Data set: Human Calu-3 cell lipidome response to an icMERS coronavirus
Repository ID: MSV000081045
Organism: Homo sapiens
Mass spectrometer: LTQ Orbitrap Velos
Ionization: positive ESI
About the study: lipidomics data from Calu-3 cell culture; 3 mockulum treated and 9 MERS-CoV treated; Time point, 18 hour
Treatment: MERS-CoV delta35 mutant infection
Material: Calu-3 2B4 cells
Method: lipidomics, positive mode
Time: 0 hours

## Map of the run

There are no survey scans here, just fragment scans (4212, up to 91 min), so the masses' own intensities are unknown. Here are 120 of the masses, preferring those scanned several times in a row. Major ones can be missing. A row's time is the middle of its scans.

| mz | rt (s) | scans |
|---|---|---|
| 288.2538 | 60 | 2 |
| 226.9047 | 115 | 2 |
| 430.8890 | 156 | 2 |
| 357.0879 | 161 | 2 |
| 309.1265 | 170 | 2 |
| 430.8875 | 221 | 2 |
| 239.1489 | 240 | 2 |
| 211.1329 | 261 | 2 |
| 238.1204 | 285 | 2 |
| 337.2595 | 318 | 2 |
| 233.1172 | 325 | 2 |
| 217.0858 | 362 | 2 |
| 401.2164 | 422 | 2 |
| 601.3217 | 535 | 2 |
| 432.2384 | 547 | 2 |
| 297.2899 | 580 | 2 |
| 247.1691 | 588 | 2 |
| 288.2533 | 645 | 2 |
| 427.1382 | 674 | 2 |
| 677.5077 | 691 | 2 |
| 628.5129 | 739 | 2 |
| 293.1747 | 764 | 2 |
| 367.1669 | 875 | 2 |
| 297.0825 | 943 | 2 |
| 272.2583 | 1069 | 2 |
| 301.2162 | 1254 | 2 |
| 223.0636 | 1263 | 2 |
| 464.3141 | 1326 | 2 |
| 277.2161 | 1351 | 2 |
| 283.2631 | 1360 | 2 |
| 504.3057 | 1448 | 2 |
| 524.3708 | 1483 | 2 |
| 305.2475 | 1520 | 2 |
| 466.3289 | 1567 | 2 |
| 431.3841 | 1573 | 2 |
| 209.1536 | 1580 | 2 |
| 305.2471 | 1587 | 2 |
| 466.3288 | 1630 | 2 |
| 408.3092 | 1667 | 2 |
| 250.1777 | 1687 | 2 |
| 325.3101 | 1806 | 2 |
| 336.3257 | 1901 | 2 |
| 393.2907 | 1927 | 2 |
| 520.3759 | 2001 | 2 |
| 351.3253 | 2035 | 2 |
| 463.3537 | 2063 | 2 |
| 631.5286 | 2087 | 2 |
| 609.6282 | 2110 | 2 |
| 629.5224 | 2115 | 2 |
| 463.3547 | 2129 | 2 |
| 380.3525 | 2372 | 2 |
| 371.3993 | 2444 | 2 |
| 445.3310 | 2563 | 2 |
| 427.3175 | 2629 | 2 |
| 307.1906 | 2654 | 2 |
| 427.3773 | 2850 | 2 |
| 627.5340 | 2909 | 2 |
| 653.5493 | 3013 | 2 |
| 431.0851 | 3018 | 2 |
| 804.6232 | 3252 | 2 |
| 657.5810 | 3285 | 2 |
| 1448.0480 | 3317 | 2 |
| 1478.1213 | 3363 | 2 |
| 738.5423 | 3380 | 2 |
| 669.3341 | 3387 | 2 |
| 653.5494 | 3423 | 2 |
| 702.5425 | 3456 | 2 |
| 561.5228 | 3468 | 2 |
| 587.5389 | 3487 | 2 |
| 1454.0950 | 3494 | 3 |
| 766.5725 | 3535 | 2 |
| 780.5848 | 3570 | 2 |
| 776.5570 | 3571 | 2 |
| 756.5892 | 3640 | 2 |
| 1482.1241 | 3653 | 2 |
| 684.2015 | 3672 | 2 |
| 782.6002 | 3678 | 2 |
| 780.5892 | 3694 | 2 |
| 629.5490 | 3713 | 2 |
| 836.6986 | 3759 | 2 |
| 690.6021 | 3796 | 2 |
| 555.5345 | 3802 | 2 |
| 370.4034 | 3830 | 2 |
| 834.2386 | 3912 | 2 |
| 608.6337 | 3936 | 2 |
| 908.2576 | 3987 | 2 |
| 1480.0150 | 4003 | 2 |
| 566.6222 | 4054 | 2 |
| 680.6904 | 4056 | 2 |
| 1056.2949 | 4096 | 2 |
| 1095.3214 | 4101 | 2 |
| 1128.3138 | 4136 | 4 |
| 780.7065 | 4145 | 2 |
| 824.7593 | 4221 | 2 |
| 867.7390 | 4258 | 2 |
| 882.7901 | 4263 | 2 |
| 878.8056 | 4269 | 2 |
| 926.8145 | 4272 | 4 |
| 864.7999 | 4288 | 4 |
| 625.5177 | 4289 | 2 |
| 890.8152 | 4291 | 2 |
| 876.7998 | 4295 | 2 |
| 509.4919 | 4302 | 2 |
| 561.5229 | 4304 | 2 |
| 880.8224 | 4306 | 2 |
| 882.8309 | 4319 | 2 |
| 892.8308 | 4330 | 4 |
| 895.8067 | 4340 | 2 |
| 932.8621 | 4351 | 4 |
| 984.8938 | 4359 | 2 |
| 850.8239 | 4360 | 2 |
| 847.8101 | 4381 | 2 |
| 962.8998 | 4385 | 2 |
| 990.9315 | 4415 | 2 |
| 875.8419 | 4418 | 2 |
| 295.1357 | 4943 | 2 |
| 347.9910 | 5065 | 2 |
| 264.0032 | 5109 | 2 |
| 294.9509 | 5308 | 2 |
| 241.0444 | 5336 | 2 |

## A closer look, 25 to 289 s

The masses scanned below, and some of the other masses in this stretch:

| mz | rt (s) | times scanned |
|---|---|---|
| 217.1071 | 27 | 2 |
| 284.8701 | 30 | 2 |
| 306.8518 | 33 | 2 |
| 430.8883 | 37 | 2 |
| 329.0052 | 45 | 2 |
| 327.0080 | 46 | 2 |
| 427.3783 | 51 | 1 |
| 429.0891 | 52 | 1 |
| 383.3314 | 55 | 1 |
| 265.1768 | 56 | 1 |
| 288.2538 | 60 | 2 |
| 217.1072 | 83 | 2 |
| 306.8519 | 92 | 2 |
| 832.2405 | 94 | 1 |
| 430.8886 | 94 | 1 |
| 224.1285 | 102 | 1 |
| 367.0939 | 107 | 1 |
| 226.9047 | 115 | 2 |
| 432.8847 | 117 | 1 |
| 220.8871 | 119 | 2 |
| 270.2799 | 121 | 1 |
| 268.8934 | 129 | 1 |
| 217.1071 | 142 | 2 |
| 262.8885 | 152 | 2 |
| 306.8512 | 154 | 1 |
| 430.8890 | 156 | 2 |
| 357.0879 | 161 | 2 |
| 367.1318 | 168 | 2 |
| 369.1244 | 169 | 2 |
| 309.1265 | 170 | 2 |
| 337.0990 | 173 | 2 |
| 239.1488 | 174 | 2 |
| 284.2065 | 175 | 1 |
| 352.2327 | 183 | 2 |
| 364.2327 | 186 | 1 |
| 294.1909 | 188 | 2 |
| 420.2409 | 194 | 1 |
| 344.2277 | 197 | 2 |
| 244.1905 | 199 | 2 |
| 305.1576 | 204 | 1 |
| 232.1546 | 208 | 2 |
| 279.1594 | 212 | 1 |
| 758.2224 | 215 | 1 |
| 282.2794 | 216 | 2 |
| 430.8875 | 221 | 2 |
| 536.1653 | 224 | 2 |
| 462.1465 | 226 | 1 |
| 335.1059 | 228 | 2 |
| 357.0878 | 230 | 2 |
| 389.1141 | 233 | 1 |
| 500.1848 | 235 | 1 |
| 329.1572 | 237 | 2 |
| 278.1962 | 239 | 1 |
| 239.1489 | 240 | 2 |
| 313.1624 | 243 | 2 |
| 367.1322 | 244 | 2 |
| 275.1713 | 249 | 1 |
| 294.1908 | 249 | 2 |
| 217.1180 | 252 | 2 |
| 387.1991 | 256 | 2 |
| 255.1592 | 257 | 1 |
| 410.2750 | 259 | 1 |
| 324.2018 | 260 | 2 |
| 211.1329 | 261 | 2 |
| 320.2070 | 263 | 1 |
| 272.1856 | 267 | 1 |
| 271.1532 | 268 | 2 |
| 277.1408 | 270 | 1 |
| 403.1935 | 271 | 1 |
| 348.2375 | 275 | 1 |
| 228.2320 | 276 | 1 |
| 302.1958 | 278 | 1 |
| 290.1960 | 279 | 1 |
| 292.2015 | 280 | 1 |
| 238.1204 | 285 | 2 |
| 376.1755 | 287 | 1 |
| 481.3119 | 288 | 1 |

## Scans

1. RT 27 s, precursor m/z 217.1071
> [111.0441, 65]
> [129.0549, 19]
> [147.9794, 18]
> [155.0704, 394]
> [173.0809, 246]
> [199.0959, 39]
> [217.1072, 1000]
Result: Precursor ion composition C10H17O5+; no structure assigned.
Peak formulas, by exact mass:
  m/z 217.1072 precursor
  m/z 199.0959 C10H15O4+ (H2O lost)
  m/z 173.0809 C8H13O4+ (C2H4O lost)
  m/z 155.0704 C8H11O3+ (C2H6O2 lost)
  m/z 129.0549 C6H9O3+ (C4H8O2 lost)
  m/z 111.0441 C6H7O2+

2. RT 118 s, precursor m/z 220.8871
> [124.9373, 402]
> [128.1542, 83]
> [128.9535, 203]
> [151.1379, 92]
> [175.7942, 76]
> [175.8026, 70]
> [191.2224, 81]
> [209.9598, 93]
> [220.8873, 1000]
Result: Likely inorganic or metal-containing ion.

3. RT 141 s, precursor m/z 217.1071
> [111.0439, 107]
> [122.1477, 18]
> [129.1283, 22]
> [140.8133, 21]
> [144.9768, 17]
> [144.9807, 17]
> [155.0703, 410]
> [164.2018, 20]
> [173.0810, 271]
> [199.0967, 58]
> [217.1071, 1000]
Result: Formula C10H16O5 ([M+H]+), rings plus double bonds: 3. No structure assigned.
Peak formulas, by exact mass:
  m/z 217.1071 precursor
  m/z 199.0967 C10H15O4+ (H2O lost)
  m/z 173.0810 C8H13O4+ (C2H4O lost)
  m/z 155.0703 C8H11O3+ (C2H6O2 lost)
  m/z 111.0439 C6H7O2+

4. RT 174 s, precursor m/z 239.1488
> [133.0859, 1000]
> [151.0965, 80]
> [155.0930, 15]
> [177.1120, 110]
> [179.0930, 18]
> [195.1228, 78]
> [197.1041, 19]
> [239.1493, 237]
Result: The ion is C10H23O6+. Likely class: Organooxygen compounds.
Peak formulas, by exact mass:
  m/z 239.1493 precursor
  m/z 195.1228 C8H19O5+ (C2H4O lost)
  m/z 177.1120 C8H17O4+ (C2H6O2 lost)
  m/z 151.0965 C6H15O4+ (C4H8O2 lost)
  m/z 133.0859 C6H13O3+

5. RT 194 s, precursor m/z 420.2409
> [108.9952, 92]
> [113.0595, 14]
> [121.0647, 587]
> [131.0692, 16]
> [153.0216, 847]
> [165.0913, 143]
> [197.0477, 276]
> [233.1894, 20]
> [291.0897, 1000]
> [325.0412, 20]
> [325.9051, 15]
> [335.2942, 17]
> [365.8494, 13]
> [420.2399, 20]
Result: [M+NH4]+ of C20H34O6S; a weak lead is entsufon, CC(C)(C)CC(C)(C)c1ccc(OCCOCCOCCS(=O)(=O)O)cc1 or something close to it. Likely class: Benzene and substituted derivatives.
Peak formulas, by exact mass:
  m/z 420.2399 precursor
  m/z 291.0897 C12H19O6S+
  m/z 197.0477 C6H13O5S+
  m/z 165.0913 C10H13O2+
  m/z 153.0216 C4H9O4S+
  m/z 121.0647 C8H9O+
  m/z 108.9952 C2H5O3S+
Ranked candidates for C20H34O6S [M+NH4]+:
  49% entsufon, CC(C)(C)CC(C)(C)c1ccc(OCCOCCOCCS(=O)(=O)O)cc1
  51% other

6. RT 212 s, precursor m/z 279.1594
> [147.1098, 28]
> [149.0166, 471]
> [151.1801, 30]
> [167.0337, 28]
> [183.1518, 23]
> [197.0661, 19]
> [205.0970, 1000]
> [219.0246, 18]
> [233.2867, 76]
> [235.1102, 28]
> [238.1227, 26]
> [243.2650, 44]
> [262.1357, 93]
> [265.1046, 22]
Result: Ion formula probably C16H23O4+. This scan alone may not settle the call. Some main peaks are unassigned, so the spectrum may be mixed.

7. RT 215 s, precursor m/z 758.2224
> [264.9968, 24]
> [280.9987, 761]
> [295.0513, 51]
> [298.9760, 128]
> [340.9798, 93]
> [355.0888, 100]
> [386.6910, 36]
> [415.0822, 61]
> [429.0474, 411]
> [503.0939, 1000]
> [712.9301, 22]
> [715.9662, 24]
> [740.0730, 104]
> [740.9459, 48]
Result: Likely siloxane background ion. This scan alone may not settle the call.

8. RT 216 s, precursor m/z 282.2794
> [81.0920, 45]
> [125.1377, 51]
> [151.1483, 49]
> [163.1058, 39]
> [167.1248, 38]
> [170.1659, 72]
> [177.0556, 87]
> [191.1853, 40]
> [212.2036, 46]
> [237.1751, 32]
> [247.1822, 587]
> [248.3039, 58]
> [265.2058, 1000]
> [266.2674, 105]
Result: The ion is C18H36NO+. This scan alone may not settle the call. Some main peaks are unassigned, so the spectrum may be mixed.

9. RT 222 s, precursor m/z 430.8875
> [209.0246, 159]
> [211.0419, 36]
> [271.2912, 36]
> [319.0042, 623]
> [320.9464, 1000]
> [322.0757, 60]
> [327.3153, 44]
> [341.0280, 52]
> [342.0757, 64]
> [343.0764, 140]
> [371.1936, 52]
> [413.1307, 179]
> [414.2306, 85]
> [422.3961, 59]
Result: Likely inorganic or metal-containing ion. This scan alone may not settle the call.

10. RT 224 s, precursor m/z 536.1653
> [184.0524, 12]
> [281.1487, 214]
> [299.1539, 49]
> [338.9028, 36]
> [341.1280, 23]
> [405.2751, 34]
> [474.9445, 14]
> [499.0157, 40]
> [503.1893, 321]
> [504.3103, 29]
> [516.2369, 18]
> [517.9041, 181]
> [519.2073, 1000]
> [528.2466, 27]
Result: Likely siloxane background ion. This scan alone may not settle the call.

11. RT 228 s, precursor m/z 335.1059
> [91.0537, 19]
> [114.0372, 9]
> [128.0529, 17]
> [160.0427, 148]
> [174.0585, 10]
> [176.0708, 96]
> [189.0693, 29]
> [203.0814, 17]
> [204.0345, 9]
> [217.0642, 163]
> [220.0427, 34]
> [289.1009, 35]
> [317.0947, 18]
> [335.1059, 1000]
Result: Formula C16H18N2O4S, ion [M+H]+. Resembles Penicillin G (CC1(C)SC2C(N=C(O)Cc3ccccc3)C(=O)N2C1C(=O)O) but not peak for peak; possibly an isomer.
Peak formulas, by exact mass:
  m/z 335.1059 precursor
  m/z 317.0947 C16H17N2O3S+ (H2O lost)
  m/z 289.1009 C15H17N2O2S+ (CH2O2 lost)
  m/z 220.0427 C11H10NO2S+
  m/z 217.0642 C8H13N2O3S+
  m/z 203.0814 C11H11N2O2+
  m/z 176.0708 C10H10NO2+
  m/z 174.0585 C7H12NO2S+
  m/z 160.0427 C6H10NO2S+
  m/z 128.0529 C6H10NS+
  m/z 114.0372 C5H8NS+
  m/z 91.0537 C7H7+

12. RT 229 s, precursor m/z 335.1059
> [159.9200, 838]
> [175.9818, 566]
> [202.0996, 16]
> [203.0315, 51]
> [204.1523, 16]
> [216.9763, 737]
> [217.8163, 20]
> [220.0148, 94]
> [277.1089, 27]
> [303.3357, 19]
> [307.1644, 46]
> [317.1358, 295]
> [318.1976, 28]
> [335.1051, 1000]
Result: The ion is C16H19N2O4S+. This scan alone may not settle the call. Some main peaks are unassigned, so the spectrum may be mixed.

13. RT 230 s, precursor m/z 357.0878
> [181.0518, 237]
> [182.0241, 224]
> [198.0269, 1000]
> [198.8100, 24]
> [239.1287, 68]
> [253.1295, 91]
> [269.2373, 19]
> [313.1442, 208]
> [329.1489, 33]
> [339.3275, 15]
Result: Comes out with scan 11, and the two masses fit one molecule, C16H18N2O4S, as [M+H]+ there and [M+Na]+ here. The ion is then C16H18N2NaO4S+.

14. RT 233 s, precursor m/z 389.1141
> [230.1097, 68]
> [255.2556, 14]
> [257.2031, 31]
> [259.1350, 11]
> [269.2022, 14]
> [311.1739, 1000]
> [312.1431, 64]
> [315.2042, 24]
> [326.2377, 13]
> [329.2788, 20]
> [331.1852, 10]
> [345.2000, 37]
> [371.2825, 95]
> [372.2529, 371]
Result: The ion is C17H22N2NaO5S+. This ion alone may not settle the call. Some main peaks are unassigned, so the spectrum may be mixed.

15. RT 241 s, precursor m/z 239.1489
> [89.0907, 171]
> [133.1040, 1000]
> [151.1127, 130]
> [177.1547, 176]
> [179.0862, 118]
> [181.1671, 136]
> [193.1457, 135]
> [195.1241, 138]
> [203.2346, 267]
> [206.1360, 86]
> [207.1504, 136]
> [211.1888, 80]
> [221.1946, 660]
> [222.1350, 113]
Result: The ion is C10H23O6+. This scan alone may not settle the call. Some main peaks are unassigned, so the spectrum may be mixed.

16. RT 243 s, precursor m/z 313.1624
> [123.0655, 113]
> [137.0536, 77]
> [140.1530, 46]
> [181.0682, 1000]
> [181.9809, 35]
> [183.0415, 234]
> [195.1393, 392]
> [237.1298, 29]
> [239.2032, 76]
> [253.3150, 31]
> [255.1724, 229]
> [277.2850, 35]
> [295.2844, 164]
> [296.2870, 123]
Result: Ion formula probably C14H26NaO6+. This scan alone may not settle the call.

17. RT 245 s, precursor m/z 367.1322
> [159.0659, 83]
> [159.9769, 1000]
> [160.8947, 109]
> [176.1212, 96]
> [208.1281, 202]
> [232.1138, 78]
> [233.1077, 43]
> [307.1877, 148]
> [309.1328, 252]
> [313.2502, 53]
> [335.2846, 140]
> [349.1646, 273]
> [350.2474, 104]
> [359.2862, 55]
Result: The ion is C17H23N2O5S+. This scan alone may not settle the call. Some main peaks are unassigned, so the spectrum may be mixed.

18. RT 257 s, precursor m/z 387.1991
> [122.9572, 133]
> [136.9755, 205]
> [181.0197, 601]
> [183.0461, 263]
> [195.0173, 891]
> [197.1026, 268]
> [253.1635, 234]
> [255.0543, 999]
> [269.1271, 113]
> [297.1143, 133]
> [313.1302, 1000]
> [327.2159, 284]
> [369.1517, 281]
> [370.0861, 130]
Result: Ion formula probably C17H32NaO8+. This scan alone may not settle the call. Some main peaks are unassigned, so the spectrum may be mixed.

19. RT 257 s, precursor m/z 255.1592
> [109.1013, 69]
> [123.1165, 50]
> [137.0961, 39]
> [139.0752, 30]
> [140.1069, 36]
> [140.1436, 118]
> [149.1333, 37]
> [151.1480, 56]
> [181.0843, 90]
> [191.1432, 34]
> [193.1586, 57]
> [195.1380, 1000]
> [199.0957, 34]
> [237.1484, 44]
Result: Likely formula C14H22O4 ([M+H]+, ion C14H23O4+).
Peak formulas, by exact mass:
  m/z 237.1484 C14H21O3+ (H2O lost)
  m/z 195.1380 C12H19O2+ (C2H4O2 lost)
  m/z 193.1586 C13H21O+ (CH2O3 lost)
  m/z 151.1480 C11H19+
  m/z 123.1165 C9H15+
  m/z 109.1013 C8H13+

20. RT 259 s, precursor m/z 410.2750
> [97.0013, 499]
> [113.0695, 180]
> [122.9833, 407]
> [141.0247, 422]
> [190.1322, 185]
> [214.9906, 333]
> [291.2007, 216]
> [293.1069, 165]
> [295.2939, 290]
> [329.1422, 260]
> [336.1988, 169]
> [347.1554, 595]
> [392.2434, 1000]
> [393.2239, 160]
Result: Formula: undetermined. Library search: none.

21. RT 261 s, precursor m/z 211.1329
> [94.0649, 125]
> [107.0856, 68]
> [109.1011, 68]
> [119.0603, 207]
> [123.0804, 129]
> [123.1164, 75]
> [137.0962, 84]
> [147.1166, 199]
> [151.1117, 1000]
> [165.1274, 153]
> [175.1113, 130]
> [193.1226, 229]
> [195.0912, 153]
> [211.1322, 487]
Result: The ion is C12H19O3+.
Peak formulas, by exact mass:
  m/z 211.1322 precursor
  m/z 193.1226 C12H17O2+ (H2O lost)
  m/z 175.1113 C12H15O+ (2 H2O lost)
  m/z 165.1274 C11H17O+ (CH2O2 lost)
  m/z 151.1117 C10H15O+ (C2H4O2 lost)
  m/z 147.1166 C11H15+ (CH2O2 + H2O lost)
  m/z 137.0962 C9H13O+ (C3H6O2 lost)
  m/z 123.1164 C9H15+ (C3H4O3 lost)
  m/z 123.0804 C8H11O+ (C4H8O2 lost)
  m/z 109.1011 C8H13+
  m/z 107.0856 C8H11+

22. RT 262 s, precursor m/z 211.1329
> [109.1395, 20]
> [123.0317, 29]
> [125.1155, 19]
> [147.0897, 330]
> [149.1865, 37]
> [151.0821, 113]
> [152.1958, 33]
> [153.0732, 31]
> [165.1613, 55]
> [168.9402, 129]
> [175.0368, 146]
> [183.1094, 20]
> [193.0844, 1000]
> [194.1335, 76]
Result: The ion is C12H19O3+. This scan alone may not settle the call. Some main peaks are unassigned, so the spectrum may be mixed.

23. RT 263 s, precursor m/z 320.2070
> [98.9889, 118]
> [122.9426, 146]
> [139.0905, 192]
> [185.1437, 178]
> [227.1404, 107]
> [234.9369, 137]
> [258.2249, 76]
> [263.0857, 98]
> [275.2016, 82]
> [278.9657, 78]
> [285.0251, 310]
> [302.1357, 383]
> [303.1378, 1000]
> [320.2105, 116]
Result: Ion formula probably C15H30NO6+. This scan alone may not settle the call. Some main peaks are unassigned, so the spectrum may be mixed.

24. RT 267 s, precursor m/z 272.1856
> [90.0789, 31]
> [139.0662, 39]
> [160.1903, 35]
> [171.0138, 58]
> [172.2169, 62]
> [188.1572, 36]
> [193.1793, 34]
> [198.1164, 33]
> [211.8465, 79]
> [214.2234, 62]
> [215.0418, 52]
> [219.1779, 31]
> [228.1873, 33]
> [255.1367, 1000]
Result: Ion formula probably C14H26NO4+. This scan alone may not settle the call. Some main peaks are unassigned, so the spectrum may be mixed.

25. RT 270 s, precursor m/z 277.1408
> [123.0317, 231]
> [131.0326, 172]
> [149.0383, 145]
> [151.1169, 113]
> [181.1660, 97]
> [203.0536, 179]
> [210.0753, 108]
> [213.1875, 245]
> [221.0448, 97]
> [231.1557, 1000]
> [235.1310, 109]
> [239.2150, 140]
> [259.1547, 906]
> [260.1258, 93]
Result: Ion formula probably C14H22NaO4+. This scan alone may not settle the call. Some main peaks are unassigned, so the spectrum may be mixed.

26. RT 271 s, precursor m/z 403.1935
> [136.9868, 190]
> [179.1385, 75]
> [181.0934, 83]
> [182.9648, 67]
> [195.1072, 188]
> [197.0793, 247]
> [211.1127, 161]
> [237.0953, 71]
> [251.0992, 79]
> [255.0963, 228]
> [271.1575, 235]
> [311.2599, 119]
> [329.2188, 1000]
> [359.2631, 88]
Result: Ion formula probably C17H32NaO9+. This scan alone may not settle the call. Some main peaks are unassigned, so the spectrum may be mixed.

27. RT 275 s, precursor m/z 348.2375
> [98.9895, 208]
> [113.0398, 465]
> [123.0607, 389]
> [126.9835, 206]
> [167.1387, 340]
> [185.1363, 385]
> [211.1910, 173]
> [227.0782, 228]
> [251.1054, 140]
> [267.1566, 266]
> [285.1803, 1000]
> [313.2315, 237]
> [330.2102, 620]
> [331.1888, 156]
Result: Ion formula probably C17H34NO6+. This scan alone may not settle the call. Some main peaks are unassigned, so the spectrum may be mixed.

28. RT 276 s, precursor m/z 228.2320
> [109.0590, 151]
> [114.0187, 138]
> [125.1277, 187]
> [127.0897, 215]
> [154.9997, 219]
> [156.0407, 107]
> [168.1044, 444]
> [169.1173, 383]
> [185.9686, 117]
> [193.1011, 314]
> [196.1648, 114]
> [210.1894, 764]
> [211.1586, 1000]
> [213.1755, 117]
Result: Ion formula probably C14H30NO+. Some main peaks are unassigned, so the spectrum may be mixed.

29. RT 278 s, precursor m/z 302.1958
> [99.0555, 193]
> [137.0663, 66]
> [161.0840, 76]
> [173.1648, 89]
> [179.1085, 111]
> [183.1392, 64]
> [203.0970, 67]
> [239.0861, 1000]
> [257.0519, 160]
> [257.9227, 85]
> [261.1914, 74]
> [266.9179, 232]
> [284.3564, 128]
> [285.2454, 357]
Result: Ion formula probably C15H28NO5+. This scan alone may not settle the call. Some main peaks are unassigned, so the spectrum may be mixed.

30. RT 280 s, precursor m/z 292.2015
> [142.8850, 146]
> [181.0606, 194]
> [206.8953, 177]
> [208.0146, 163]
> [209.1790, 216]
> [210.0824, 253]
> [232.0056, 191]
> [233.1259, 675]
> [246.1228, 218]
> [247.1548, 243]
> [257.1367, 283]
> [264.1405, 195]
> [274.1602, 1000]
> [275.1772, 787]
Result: Ion formula probably C16H26N3O2+. This scan alone may not settle the call.

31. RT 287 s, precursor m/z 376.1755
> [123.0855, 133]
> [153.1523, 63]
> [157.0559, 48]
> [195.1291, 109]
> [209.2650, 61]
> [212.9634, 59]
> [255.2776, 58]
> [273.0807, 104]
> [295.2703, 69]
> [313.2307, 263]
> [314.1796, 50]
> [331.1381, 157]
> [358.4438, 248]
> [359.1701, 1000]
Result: Ion formula probably C20H26NO6+. This scan alone may not settle the call.

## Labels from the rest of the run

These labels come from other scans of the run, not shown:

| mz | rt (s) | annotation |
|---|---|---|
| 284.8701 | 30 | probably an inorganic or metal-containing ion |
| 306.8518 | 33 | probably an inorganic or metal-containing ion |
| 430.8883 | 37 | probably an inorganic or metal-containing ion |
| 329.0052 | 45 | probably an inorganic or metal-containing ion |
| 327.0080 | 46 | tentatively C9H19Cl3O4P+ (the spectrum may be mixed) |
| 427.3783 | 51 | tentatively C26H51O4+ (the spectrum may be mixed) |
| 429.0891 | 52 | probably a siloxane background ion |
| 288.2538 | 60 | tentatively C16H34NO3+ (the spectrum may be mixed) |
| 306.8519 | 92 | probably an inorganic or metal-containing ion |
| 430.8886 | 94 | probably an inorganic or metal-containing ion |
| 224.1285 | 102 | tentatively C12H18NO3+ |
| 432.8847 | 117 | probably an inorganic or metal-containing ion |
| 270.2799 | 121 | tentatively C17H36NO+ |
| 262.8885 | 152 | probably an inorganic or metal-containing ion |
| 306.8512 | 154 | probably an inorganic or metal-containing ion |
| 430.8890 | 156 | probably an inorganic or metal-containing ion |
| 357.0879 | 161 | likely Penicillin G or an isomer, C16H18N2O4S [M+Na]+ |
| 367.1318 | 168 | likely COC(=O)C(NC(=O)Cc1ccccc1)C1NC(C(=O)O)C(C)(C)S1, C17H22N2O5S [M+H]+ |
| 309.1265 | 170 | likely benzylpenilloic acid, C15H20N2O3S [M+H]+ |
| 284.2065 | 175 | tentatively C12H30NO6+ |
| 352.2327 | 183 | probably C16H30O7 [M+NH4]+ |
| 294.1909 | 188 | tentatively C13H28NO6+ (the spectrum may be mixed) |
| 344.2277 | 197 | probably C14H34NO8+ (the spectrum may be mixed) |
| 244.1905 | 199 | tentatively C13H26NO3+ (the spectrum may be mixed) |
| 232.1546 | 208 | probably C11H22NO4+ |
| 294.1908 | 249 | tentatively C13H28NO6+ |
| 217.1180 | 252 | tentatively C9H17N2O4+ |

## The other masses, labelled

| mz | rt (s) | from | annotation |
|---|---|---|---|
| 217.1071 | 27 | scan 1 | C10H17O5+ |
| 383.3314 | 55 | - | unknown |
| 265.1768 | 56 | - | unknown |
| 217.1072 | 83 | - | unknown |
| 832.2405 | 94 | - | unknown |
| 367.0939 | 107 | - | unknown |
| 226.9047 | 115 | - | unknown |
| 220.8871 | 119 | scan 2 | probably an inorganic or metal-containing ion |
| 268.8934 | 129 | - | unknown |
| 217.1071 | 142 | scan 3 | probably C10H16O5 [M+H]+ |
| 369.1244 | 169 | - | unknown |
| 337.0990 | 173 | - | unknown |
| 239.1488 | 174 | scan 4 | C10H23O6+ |
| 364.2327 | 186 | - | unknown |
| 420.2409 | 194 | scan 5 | tentatively entsufon or an isomer, C20H34O6S [M+NH4]+, usually a lab contaminant |
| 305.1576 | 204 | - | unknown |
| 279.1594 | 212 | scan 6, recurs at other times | tentatively C16H23O4+ (the spectrum may be mixed) (perhaps background, or a peak's tail) |
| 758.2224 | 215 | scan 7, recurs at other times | probably a siloxane background ion (perhaps background, or a peak's tail) |
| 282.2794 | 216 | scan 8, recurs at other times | probably C18H36NO+ (the spectrum may be mixed) (perhaps background, or a peak's tail) |
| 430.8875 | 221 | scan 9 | probably an inorganic or metal-containing ion |
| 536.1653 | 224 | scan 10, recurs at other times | probably a siloxane background ion (perhaps background, or a peak's tail) |
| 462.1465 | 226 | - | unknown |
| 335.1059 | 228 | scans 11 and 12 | tentatively Penicillin G or an isomer, C16H18N2O4S [M+H]+ |
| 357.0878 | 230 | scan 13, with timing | probably [M+Na]+ of the molecule that gives 335.1059 (tentatively Penicillin G or an isomer) |
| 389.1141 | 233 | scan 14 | probably C17H22N2NaO5S+ (the spectrum may be mixed) |
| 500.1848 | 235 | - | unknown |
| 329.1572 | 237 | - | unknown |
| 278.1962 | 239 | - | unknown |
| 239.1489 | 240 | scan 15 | probably C10H23O6+ (the spectrum may be mixed) |
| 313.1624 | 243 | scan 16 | tentatively C14H26NaO6+ |
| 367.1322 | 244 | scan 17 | probably C17H23N2O5S+ (the spectrum may be mixed) |
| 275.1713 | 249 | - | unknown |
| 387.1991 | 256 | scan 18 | tentatively C17H32NaO8+ (the spectrum may be mixed) |
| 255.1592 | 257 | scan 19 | probably C14H22O4 [M+H]+ |
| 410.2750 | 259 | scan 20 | unknown |
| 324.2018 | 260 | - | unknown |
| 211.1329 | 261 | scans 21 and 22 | C12H19O3+ |
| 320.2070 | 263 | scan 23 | tentatively C15H30NO6+ (the spectrum may be mixed) |
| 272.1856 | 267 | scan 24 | tentatively C14H26NO4+ (the spectrum may be mixed) |
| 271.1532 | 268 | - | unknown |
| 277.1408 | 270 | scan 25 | tentatively C14H22NaO4+ (the spectrum may be mixed) |
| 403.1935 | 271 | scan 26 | tentatively C17H32NaO9+ (the spectrum may be mixed) |
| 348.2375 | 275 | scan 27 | tentatively C17H34NO6+ (the spectrum may be mixed) |
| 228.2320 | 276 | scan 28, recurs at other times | tentatively C14H30NO+ (the spectrum may be mixed) (perhaps background, or a peak's tail) |
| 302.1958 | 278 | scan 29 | tentatively C15H28NO5+ (the spectrum may be mixed) |
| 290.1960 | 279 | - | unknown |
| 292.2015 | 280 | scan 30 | tentatively C16H26N3O2+ |
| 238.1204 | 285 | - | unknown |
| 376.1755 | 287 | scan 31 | tentatively C20H26NO6+ |
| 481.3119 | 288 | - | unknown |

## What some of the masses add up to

- At 228 s, 2 masses probably come from one molecule, tentatively Penicillin G or an isomer (C16H18N2O4S): 335.1059 [M+H]+ and 357.0878 [M+Na]+.